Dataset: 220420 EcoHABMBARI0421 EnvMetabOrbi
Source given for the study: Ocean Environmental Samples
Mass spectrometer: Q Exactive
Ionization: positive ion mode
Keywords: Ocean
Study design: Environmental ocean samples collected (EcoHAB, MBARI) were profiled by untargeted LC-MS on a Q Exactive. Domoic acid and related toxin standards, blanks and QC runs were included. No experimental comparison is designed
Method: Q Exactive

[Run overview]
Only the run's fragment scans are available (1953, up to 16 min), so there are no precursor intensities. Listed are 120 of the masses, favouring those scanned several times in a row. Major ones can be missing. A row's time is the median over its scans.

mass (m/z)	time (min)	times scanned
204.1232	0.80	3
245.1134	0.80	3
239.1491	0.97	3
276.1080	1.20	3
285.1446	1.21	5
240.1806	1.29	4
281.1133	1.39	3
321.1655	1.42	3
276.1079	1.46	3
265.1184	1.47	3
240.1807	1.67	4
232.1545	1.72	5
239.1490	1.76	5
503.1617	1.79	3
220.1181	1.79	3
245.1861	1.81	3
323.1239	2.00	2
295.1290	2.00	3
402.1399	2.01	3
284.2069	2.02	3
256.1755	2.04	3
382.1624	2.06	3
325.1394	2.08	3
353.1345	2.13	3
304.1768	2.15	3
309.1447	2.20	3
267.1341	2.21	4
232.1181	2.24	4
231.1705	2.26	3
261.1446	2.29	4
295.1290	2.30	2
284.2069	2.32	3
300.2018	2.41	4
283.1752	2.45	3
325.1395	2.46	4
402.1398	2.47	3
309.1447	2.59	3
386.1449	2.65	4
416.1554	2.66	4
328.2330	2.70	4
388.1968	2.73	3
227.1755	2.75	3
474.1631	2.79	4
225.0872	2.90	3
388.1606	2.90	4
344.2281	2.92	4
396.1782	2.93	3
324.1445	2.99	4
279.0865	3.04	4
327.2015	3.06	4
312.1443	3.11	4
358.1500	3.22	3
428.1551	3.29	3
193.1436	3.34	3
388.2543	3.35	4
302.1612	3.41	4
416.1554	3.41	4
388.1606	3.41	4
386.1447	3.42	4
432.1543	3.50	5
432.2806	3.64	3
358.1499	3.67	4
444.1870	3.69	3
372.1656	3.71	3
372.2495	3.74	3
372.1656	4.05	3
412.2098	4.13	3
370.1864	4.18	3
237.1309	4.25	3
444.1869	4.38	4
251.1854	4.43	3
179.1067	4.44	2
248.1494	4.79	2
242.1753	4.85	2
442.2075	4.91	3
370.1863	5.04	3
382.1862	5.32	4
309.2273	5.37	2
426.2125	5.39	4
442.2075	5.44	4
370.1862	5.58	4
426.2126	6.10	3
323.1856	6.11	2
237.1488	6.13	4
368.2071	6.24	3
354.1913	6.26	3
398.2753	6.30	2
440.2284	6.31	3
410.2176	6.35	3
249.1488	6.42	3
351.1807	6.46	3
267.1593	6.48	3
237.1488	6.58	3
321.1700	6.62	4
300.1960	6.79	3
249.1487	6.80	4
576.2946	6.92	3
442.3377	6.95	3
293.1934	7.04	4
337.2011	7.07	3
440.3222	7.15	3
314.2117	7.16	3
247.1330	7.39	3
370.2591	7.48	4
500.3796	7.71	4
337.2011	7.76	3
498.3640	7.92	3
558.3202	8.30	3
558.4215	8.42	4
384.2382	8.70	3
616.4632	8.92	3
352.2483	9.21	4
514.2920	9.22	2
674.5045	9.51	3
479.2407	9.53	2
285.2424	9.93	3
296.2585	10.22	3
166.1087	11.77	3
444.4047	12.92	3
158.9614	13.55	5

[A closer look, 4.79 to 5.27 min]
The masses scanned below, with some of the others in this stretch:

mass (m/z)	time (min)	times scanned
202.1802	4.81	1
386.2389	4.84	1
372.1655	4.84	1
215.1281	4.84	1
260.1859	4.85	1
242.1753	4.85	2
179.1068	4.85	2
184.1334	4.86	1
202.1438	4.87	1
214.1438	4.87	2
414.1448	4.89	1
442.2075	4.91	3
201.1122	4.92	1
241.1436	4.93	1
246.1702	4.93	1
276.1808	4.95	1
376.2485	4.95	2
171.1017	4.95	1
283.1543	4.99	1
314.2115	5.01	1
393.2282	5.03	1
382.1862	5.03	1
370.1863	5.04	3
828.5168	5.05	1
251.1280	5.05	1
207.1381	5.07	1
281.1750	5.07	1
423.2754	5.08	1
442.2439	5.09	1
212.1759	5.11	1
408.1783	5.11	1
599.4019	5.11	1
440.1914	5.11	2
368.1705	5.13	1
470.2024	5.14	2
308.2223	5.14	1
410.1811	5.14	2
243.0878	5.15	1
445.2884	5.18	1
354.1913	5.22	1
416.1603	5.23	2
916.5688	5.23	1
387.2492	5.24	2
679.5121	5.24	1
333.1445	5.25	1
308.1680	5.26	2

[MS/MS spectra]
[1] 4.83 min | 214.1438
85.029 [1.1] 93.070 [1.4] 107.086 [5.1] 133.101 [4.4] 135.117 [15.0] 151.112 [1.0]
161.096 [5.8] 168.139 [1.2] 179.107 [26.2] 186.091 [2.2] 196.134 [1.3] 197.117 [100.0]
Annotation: Likely Loliolide, CC1(C)CC(O)CC2(C)OC(=O)C=C12 (C11H16O3, [M+NH4]+). (p = 0.77).
Structure candidates for C11H16O3 [M+NH4]+, most likely first: Loliolide, CC1(C)CC(O)CC2(C)OC(=O)C=C12: 0.77; 8-hydroxy-5,5-dimethyl-4-oxatricyclo[5.2.1.02,6]decan-3-one, CC1(C)OC(=O)C2C3CC(O)C(C3)C21: 0.07; other: 0.16
Annotated peaks: m/z 107.086 C8H11+; m/z 133.101 C10H13+; m/z 135.117 C10H15+; m/z 161.096 C11H13O+; m/z 179.107 C11H15O2+; m/z 197.117 C11H17O3+

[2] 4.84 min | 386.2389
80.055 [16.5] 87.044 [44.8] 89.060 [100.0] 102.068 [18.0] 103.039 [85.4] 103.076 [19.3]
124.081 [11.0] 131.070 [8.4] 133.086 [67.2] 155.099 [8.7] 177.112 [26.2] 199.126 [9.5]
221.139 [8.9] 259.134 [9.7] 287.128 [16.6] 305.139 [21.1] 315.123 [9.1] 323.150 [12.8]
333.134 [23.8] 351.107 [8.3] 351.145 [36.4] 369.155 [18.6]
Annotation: Likely formula C16H32O9 ([M+NH4]+, ion C16H36NO9+). (p = 0.75).
Annotated peaks: m/z 87.044 C4H7O2+; m/z 89.060 C4H9O2+; m/z 103.039 C4H7O3+; m/z 103.076 C5H11O2+; m/z 131.070 C6H11O3+; m/z 133.086 C6H13O3+; m/z 177.112 C8H17O4+; m/z 221.139 C10H21O5+

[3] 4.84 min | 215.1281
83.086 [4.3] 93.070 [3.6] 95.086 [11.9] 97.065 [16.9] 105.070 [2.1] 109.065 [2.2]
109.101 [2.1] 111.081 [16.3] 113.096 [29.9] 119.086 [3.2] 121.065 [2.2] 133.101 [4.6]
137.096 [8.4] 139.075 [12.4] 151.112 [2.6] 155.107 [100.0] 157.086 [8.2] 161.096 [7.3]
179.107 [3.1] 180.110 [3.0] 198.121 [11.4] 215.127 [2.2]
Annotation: Ion formula C11H19O4+; adduct and structure open. (p = 1.00). Likely class: Keto acids and derivatives.
Annotated peaks: m/z 83.086 C6H11+; m/z 95.086 C7H11+; m/z 97.065 C6H9O+; m/z 111.081 C7H11O+; m/z 113.096 C7H13O+; m/z 133.101 C10H13+; m/z 137.096 C9H13O+; m/z 139.075 C8H11O2+; m/z 155.107 C9H15O2+; m/z 157.086 C8H13O3+; m/z 161.096 C11H13O+; m/z 215.127 precursor

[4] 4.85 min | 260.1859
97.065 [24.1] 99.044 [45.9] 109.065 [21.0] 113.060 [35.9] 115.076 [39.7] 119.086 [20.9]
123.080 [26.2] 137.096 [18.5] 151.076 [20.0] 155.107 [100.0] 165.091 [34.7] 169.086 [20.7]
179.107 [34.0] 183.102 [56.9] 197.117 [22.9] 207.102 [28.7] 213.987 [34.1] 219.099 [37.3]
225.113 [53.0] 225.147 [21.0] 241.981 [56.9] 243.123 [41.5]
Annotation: Likely formula C13H22O4 ([M+NH4]+, ion C13H26NO4+). (p = 0.89).
Annotated peaks: m/z 97.065 C6H9O+; m/z 99.044 C5H7O2+; m/z 109.065 C7H9O+; m/z 113.060 C6H9O2+; m/z 115.076 C6H11O2+; m/z 119.086 C9H11+; m/z 123.080 C8H11O+; m/z 137.096 C9H13O+; m/z 155.107 C9H15O2+; m/z 165.091 C10H13O2+; m/z 179.107 C11H15O2+; m/z 183.102 C10H15O3+; m/z 197.117 C11H17O3+

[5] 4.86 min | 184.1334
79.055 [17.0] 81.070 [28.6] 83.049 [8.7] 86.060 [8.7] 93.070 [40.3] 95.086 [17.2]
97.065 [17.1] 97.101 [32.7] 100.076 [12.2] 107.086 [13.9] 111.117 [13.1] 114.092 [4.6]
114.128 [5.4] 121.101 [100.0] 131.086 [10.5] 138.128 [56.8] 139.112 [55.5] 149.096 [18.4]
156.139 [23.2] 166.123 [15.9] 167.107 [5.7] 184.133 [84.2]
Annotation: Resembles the [M+H-H2O]+ spectrum of Sebacic acid (O=C(O)CCCCCCCCC(=O)O, m/z 185.1172); the precursor differs by +HN -O. That gives C10H18NO2+. Treat the relationship as a lead only.
Annotated peaks: m/z 79.055 C6H7+; m/z 81.070 C6H9+; m/z 83.049 C5H7O+; m/z 93.070 C7H9+; m/z 95.086 C7H11+; m/z 97.065 C6H9O+; m/z 97.101 C7H13+; m/z 107.086 C8H11+; m/z 111.117 C8H15+; m/z 121.101 C9H13+; m/z 131.086 C10H11+; m/z 138.128 C9H16N+; m/z 139.112 C9H15O+; m/z 149.096 C10H13O+; m/z 156.139 C9H18NO+; m/z 166.123 C10H16NO+; m/z 167.107 C10H15O2+; m/z 184.133 precursor

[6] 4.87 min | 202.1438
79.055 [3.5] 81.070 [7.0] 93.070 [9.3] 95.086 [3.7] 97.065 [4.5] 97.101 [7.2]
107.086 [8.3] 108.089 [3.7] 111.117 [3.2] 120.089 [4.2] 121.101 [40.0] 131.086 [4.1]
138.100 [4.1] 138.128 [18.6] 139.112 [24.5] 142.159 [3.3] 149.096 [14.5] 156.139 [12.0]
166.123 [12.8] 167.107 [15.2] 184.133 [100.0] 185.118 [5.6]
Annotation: [M+H]+ of C10H19NO3; best candidate, uncertain: 10-amino-10-oxodecanoic acid, NC(=O)CCCCCCCCC(=O)O. (p = 0.62). Likely class: Fatty Acyls.
Structure candidates for C10H19NO3 [M+H]+, most likely first: 10-amino-10-oxodecanoic acid, NC(=O)CCCCCCCCC(=O)O: 0.62; 8-amino-3,6-dimethyl-8-oxooctanoic acid, CC(CCC(C)CC(=O)O)CC(N)=O: 0.08; other: 0.30
Annotated peaks: m/z 81.070 C6H9+; m/z 93.070 C7H9+; m/z 97.065 C6H9O+; m/z 97.101 C7H13+; m/z 107.086 C8H11+; m/z 121.101 C9H13+; m/z 131.086 C10H11+; m/z 138.128 C9H16N+; m/z 139.112 C9H15O+; m/z 149.096 C10H13O+; m/z 156.139 C9H18NO+; m/z 166.123 C10H16NO+; m/z 167.107 C10H15O2+; m/z 184.133 C10H18NO2+; m/z 185.118 C10H17O3+

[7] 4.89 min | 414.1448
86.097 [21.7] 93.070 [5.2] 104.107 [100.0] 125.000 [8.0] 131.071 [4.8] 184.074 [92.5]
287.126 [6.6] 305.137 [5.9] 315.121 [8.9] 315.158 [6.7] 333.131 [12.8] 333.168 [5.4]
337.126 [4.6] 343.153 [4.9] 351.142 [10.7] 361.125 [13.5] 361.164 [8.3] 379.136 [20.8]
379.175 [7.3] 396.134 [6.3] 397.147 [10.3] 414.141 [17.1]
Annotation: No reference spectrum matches. Candidate ion formulas, none certain: C15H30NO8P2+ 0.17. By mass alone: 104.107 C5H14NO+, 93.070 C7H9+, 86.097 C5H12N+. Commonly read as 104.107 (choline), though other structures fit.

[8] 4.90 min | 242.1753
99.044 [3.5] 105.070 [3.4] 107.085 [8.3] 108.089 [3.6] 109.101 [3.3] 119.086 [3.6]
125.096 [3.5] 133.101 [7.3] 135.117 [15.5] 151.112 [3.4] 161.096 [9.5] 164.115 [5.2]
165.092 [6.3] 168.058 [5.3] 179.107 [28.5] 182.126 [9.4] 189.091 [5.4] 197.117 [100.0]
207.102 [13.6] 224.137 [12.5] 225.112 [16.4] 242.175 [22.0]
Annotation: Tentative composition C13H24NO3+. (p = 0.88).
Annotated peaks: m/z 107.085 C8H11+; m/z 133.101 C10H13+; m/z 135.117 C10H15+; m/z 161.096 C11H13O+; m/z 165.092 C10H13O2+; m/z 179.107 C11H15O2+; m/z 197.117 C11H17O3+; m/z 242.175 precursor

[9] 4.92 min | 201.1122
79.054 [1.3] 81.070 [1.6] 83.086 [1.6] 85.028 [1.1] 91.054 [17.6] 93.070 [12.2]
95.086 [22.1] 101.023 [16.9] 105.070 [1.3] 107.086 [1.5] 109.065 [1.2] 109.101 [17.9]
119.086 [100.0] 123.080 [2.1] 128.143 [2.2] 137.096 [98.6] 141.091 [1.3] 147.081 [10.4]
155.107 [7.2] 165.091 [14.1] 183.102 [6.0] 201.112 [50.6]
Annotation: Ion formula C10H17O4+; adduct and structure open. (p = 1.00).
Annotated peaks: m/z 91.054 C7H7+; m/z 93.070 C7H9+; m/z 95.086 C7H11+; m/z 101.023 C4H5O3+; m/z 109.101 C8H13+; m/z 119.086 C9H11+; m/z 137.096 C9H13O+; m/z 147.081 C10H11O+; m/z 155.107 C9H15O2+; m/z 165.091 C10H13O2+; m/z 183.102 C10H15O3+; m/z 201.112 precursor

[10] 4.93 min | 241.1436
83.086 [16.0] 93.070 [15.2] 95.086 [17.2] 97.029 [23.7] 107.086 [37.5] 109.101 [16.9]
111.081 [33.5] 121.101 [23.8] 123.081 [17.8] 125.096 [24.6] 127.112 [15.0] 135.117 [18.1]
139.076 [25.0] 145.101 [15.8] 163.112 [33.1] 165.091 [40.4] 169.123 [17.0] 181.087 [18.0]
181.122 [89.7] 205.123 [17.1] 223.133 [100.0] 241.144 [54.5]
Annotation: Ion formula C13H21O4+; adduct and structure open. (p = 1.00).
Annotated peaks: m/z 83.086 C6H11+; m/z 93.070 C7H9+; m/z 95.086 C7H11+; m/z 97.029 C5H5O2+; m/z 107.086 C8H11+; m/z 109.101 C8H13+; m/z 111.081 C7H11O+; m/z 121.101 C9H13+; m/z 123.081 C8H11O+; m/z 125.096 C8H13O+; m/z 127.112 C8H15O+; m/z 135.117 C10H15+; m/z 139.076 C8H11O2+; m/z 145.101 C11H13+; m/z 163.112 C11H15O+; m/z 165.091 C10H13O2+; m/z 169.123 C10H17O2+; m/z 181.087 C10H13O3+; m/z 181.122 C11H17O2+; m/z 205.123 C13H17O2+; m/z 223.133 C13H19O3+; m/z 241.144 precursor

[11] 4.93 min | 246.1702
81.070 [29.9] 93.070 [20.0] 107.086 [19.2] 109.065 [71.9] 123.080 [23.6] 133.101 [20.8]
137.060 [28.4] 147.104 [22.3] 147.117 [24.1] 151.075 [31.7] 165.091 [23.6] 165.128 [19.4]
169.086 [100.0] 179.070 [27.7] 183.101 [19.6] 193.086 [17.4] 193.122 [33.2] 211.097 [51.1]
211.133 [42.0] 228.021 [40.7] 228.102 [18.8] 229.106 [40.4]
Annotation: Ion formula C12H24NO4+; adduct and structure open. (p = 0.98).
Annotated peaks: m/z 81.070 C6H9+; m/z 93.070 C7H9+; m/z 107.086 C8H11+; m/z 109.065 C7H9O+; m/z 123.080 C8H11O+; m/z 133.101 C10H13+; m/z 147.117 C11H15+; m/z 151.075 C9H11O2+; m/z 165.091 C10H13O2+; m/z 165.128 C11H17O+; m/z 169.086 C9H13O3+; m/z 183.101 C10H15O3+; m/z 193.122 C12H17O2+; m/z 211.133 C12H19O3+

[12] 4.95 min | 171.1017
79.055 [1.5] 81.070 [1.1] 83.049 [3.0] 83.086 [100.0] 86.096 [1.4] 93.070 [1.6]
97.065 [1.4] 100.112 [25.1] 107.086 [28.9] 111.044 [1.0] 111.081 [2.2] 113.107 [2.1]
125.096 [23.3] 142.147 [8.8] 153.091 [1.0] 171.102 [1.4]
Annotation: Ion formula C9H15O3+; adduct and structure open. (p = 1.00).
Annotated peaks: m/z 83.086 C6H11+; m/z 107.086 C8H11+; m/z 125.096 C8H13O+; m/z 171.102 precursor

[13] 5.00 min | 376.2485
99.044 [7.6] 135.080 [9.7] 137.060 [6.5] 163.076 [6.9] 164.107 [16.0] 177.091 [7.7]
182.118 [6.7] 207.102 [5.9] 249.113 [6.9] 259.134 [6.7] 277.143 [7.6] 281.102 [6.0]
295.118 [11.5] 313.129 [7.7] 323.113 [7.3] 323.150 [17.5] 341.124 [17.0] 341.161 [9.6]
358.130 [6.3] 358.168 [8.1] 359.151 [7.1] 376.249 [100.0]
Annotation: Tentative composition C22H34NO4+. (p = 0.86).
Annotated peaks: m/z 99.044 C5H7O2+; m/z 135.080 C9H11O+; m/z 137.060 C8H9O2+; m/z 163.076 C10H11O2+; m/z 164.107 C10H14NO+; m/z 177.091 C11H13O2+; m/z 182.118 C10H16NO2+; m/z 207.102 C12H15O3+; m/z 249.113 C14H17O4+; m/z 277.143 C16H21O4+; m/z 376.249 precursor

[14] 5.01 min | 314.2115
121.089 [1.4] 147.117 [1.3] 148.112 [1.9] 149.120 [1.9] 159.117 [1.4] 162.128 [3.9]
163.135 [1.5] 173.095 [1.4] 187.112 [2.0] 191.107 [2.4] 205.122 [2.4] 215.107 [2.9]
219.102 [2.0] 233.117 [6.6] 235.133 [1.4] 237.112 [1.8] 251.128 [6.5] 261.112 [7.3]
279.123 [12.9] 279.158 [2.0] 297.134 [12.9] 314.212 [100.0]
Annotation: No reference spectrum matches. No formula scored well. By mass alone: 162.128 C11H16N+, 159.117 C12H15+, 148.112 C10H14N+, 147.117 C11H15+.

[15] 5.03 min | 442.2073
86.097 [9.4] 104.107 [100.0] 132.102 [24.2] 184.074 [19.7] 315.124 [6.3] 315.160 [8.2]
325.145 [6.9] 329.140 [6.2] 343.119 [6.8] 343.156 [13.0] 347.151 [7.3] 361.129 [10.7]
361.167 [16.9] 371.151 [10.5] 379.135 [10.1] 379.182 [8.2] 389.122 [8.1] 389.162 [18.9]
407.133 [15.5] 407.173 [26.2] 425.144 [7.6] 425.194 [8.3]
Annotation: Ion formula C21H32NO9+; adduct and structure open. This scan alone may not settle the call. (p = 0.97).
Annotated peaks: m/z 315.160 C19H23O4+; m/z 325.145 C20H21O4+; m/z 343.119 C19H19O6+; m/z 361.129 C19H21O7+

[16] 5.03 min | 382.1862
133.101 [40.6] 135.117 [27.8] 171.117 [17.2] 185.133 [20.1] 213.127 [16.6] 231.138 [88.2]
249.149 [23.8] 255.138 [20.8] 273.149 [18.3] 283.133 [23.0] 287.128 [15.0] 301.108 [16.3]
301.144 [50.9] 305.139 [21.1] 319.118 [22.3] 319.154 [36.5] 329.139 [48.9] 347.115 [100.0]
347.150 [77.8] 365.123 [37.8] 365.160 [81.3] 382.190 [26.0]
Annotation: Likely formula C19H24O7 ([M+NH4]+, ion C19H28NO7+). (p = 0.97).
Annotated peaks: m/z 133.101 C10H13+; m/z 135.117 C10H15+; m/z 171.117 C13H15+; m/z 185.133 C14H17+; m/z 213.127 C15H17O+; m/z 231.138 C15H19O2+; m/z 249.149 C15H21O3+; m/z 255.138 C17H19O2+; m/z 273.149 C17H21O3+; m/z 283.133 C18H19O3+; m/z 287.128 C17H19O4+; m/z 301.108 C17H17O5+; m/z 301.144 C18H21O4+; m/z 305.139 C17H21O5+; m/z 319.118 C17H19O6+; m/z 319.154 C18H23O5+; m/z 329.139 C19H21O5+; m/z 347.150 C19H23O6+; m/z 365.160 C19H25O7+; m/z 382.190 precursor

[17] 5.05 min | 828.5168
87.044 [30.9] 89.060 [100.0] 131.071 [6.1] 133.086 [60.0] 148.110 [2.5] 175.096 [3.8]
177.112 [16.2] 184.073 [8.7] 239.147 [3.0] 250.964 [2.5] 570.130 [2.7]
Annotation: [M+NH4]+ of C36H74O19; best candidate, uncertain: OCCOCCOCCOCCOCCOCCOCCOCCOCCOCCOCCOCCOCCOCCOCCOCCOCCOCCO. (p = 0.70).
Structure candidates for C36H74O19 [M+NH4]+, most likely first: OCCOCCOCCOCCOCCOCCOCCOCCOCCOCCOCCOCCOCCOCCOCCOCCOCCOCCO: 0.70; other: 0.30
Annotated peaks: m/z 87.044 C4H7O2+; m/z 89.060 C4H9O2+; m/z 131.071 C6H11O3+; m/z 133.086 C6H13O3+; m/z 177.112 C8H17O4+

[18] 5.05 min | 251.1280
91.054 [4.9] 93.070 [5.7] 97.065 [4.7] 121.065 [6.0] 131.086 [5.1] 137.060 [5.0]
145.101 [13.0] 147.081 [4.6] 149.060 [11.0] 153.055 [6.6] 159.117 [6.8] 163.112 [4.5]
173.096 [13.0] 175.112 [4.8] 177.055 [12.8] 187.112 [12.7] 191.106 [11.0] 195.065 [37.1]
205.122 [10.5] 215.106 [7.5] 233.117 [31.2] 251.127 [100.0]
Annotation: Ion formula C14H19O4+; adduct and structure open. (p = 1.00).
Annotated peaks: m/z 91.054 C7H7+; m/z 93.070 C7H9+; m/z 97.065 C6H9O+; m/z 121.065 C8H9O+; m/z 131.086 C10H11+; m/z 137.060 C8H9O2+; m/z 145.101 C11H13+; m/z 147.081 C10H11O+; m/z 149.060 C9H9O2+; m/z 153.055 C8H9O3+; m/z 159.117 C12H15+; m/z 163.112 C11H15O+; m/z 173.096 C12H13O+; m/z 175.112 C12H15O+; m/z 177.055 C10H9O3+; m/z 187.112 C13H15O+; m/z 191.106 C12H15O2+; m/z 195.065 C10H11O4+; m/z 205.122 C13H17O2+; m/z 215.106 C14H15O2+; m/z 233.117 C14H17O3+; m/z 251.127 precursor

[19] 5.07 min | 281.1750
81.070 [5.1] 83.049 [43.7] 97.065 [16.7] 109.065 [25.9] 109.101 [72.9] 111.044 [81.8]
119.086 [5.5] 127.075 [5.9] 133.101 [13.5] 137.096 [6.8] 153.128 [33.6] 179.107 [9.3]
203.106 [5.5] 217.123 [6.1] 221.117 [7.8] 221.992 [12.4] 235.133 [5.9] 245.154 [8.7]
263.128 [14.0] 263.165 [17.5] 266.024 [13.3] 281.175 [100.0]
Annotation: Ion formula C16H25O4+; adduct and structure open. (p = 0.99).
Annotated peaks: m/z 81.070 C6H9+; m/z 83.049 C5H7O+; m/z 97.065 C6H9O+; m/z 109.065 C7H9O+; m/z 109.101 C8H13+; m/z 111.044 C6H7O2+; m/z 119.086 C9H11+; m/z 127.075 C7H11O2+; m/z 133.101 C10H13+; m/z 137.096 C9H13O+; m/z 153.128 C10H17O+; m/z 179.107 C11H15O2+; m/z 203.106 C13H15O2+; m/z 217.123 C14H17O2+; m/z 221.117 C13H17O3+; m/z 235.133 C14H19O3+; m/z 245.154 C16H21O2+; m/z 263.165 C16H23O3+; m/z 281.175 precursor

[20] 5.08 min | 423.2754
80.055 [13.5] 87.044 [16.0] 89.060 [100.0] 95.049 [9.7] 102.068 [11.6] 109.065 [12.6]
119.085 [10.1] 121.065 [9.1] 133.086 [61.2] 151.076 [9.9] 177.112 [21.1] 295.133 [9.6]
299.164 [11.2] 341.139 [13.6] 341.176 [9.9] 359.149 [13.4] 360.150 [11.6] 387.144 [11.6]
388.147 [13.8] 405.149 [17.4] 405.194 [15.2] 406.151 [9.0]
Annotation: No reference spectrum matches. Candidate ion formulas, none certain: C24H39O6+ 0.14. By mass alone: 151.076 C9H11O2+, 133.086 C6H13O3+, 121.065 C8H9O+, 119.085 C9H11+, 109.065 C7H9O+, 95.049 C6H7O+, 89.060 C4H9O2+, 87.044 C4H7O2+. Commonly read as 133.086 (polyethylene glycol unit), 89.060 (polyethylene glycol unit), though other structures fit.

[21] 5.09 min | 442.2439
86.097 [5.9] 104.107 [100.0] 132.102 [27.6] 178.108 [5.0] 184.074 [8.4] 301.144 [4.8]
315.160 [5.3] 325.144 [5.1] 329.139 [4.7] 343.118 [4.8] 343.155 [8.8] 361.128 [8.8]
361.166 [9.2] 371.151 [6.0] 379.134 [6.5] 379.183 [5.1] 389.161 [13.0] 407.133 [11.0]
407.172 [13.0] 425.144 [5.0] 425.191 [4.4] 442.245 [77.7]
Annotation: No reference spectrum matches. Candidate ion formulas, none certain: C22H36NO8+ 0.57. Assuming C22H36NO8+: assigned product ions: 361.166 C20H25O6+, 343.155 C20H23O5+, 329.139 C19H21O5+, 325.144 C20H21O4+, 315.160 C19H23O4+, 178.108 C7H16NO4+.

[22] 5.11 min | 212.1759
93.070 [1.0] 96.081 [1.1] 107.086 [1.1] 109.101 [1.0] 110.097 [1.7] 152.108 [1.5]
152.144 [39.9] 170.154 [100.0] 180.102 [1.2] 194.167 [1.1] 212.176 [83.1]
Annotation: Likely formula C11H21N3O ([M+H]+, ion C11H22N3O+). (p = 0.82).
Annotated peaks: m/z 152.144 C10H18N+; m/z 170.154 C10H20NO+; m/z 212.176 precursor

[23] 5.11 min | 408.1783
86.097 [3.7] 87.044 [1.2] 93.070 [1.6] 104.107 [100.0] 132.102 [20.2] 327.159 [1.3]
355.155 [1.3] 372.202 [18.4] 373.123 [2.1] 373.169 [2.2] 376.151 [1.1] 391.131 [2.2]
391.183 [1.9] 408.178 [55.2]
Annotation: Ion formula C22H27NNaO5+; adduct and structure open. Another ion of the same compound would help confirm this. (p = 0.93).
Annotated peaks: m/z 104.107 C5H14NO+; m/z 132.102 C6H14NO2+; m/z 408.178 precursor

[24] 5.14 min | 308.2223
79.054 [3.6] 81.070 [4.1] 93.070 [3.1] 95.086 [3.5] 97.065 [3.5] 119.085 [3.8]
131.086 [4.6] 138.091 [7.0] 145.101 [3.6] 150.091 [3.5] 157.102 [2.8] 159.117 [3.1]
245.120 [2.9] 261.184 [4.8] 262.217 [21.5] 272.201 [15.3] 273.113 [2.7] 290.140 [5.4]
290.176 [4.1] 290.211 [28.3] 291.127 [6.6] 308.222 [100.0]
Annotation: Ion formula C18H30NO3+; adduct and structure open. (p = 0.98).
Annotated peaks: m/z 79.054 C6H7+; m/z 81.070 C6H9+; m/z 93.070 C7H9+; m/z 95.086 C7H11+; m/z 97.065 C6H9O+; m/z 119.085 C9H11+; m/z 131.086 C10H11+; m/z 138.091 C8H12NO+; m/z 145.101 C11H13+; m/z 150.091 C9H12NO+; m/z 157.102 C12H13+; m/z 159.117 C12H15+; m/z 261.184 C17H25O2+; m/z 262.217 C17H28NO+; m/z 272.201 C18H26NO+; m/z 290.211 C18H28NO2+; m/z 308.222 precursor

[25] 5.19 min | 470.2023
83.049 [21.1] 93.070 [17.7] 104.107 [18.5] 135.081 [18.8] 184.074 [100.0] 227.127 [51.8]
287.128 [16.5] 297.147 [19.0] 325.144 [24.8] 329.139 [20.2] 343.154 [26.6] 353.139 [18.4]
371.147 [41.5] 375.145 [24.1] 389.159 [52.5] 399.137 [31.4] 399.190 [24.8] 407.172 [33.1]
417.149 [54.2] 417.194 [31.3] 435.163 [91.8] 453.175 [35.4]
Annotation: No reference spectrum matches. No formula scored well. Mass differences fit NH3 to 453.175. By mass alone: 135.081 C9H11O+, 104.107 C5H14NO+, 93.070 C7H9+, 83.049 C5H7O+. Commonly read as 104.107 (choline), though other structures fit.

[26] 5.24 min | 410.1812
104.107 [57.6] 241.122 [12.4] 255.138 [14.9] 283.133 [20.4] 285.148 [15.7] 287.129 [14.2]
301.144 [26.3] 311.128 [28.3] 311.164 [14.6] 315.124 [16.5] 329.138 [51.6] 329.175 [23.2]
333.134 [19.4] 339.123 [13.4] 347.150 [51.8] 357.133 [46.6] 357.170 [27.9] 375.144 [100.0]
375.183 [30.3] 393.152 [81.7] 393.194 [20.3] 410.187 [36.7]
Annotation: Ion formula C20H28NO8+; adduct and structure open. (p = 0.99).
Annotated peaks: m/z 241.122 C16H17O2+; m/z 255.138 C17H19O2+; m/z 283.133 C18H19O3+; m/z 285.148 C18H21O3+; m/z 287.129 C17H19O4+; m/z 301.144 C18H21O4+; m/z 311.128 C19H19O4+; m/z 315.124 C18H19O5+; m/z 329.138 C19H21O5+; m/z 333.134 C18H21O6+; m/z 339.123 C20H19O5+; m/z 347.150 C19H23O6+; m/z 357.133 C20H21O6+; m/z 375.144 C20H23O7+

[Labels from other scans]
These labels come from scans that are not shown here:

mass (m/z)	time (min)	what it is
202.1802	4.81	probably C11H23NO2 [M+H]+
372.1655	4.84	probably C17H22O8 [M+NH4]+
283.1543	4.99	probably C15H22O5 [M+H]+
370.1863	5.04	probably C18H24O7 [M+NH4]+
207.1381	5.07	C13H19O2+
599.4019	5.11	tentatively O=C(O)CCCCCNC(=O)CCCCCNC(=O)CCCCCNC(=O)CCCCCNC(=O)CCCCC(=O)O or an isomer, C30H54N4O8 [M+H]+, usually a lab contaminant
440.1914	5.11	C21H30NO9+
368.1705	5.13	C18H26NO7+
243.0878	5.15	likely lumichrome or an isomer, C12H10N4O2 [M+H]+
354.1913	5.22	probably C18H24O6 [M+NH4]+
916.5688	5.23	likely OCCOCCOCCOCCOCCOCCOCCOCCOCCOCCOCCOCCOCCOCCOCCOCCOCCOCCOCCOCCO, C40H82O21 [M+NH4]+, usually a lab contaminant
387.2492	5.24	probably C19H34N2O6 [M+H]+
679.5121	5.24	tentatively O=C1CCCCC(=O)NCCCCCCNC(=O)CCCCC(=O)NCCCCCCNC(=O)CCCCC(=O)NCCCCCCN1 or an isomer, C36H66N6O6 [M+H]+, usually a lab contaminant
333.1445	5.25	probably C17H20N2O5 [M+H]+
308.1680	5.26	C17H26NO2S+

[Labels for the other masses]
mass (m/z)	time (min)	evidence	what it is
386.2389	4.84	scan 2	probably C16H32O9 [M+NH4]+
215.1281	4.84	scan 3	C11H19O4+
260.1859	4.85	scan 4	probably C13H22O4 [M+NH4]+
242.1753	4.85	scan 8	tentatively C13H24NO3+
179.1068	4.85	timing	probably [M+H-H2O]+ of the molecule that gives 214.1438 (likely Loliolide)
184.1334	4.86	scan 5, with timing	probably [M+H-H2O]+ of the molecule that gives 202.1438 (tentatively 10-amino-10-oxodecanoic acid)
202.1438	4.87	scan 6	tentatively 10-amino-10-oxodecanoic acid, C10H19NO3 [M+H]+
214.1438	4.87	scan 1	likely Loliolide, C11H16O3 [M+NH4]+
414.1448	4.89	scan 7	unknown
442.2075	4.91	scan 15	probably C21H32NO9+
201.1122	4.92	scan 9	C10H17O4+
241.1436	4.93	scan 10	C13H21O4+
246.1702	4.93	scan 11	C12H24NO4+
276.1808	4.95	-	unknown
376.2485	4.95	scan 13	tentatively C22H34NO4+
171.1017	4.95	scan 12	C9H15O3+
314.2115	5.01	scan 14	unknown
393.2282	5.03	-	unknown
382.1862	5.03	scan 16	probably C19H24O7 [M+NH4]+
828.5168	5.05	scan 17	tentatively OCCOCCOCCOCCOCCOCCOCCOCCOCCOCCOCCOCCOCCOCCOCCOCCOCCOCCO, C36H74O19 [M+NH4]+, usually a lab contaminant
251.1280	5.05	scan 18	C14H19O4+
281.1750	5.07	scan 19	C16H25O4+
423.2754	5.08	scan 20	unknown
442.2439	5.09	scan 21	unknown
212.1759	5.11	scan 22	probably C11H21N3O [M+H]+
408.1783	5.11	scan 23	probably C22H27NNaO5+
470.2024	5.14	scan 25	unknown
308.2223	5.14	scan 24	C18H30NO3+
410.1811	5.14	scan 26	C20H28NO8+
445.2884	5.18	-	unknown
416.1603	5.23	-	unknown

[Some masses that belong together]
- At 4.87 min, 2 masses probably come from one molecule, tentatively 10-amino-10-oxodecanoic acid (C10H19NO3): 202.1438 [M+H]+ and 184.1334 [M+H-H2O]+.
- At 4.87 min, 2 masses probably come from one molecule, likely Loliolide (C11H16O3): 214.1438 [M+NH4]+ and 179.1068 [M+H-H2O]+.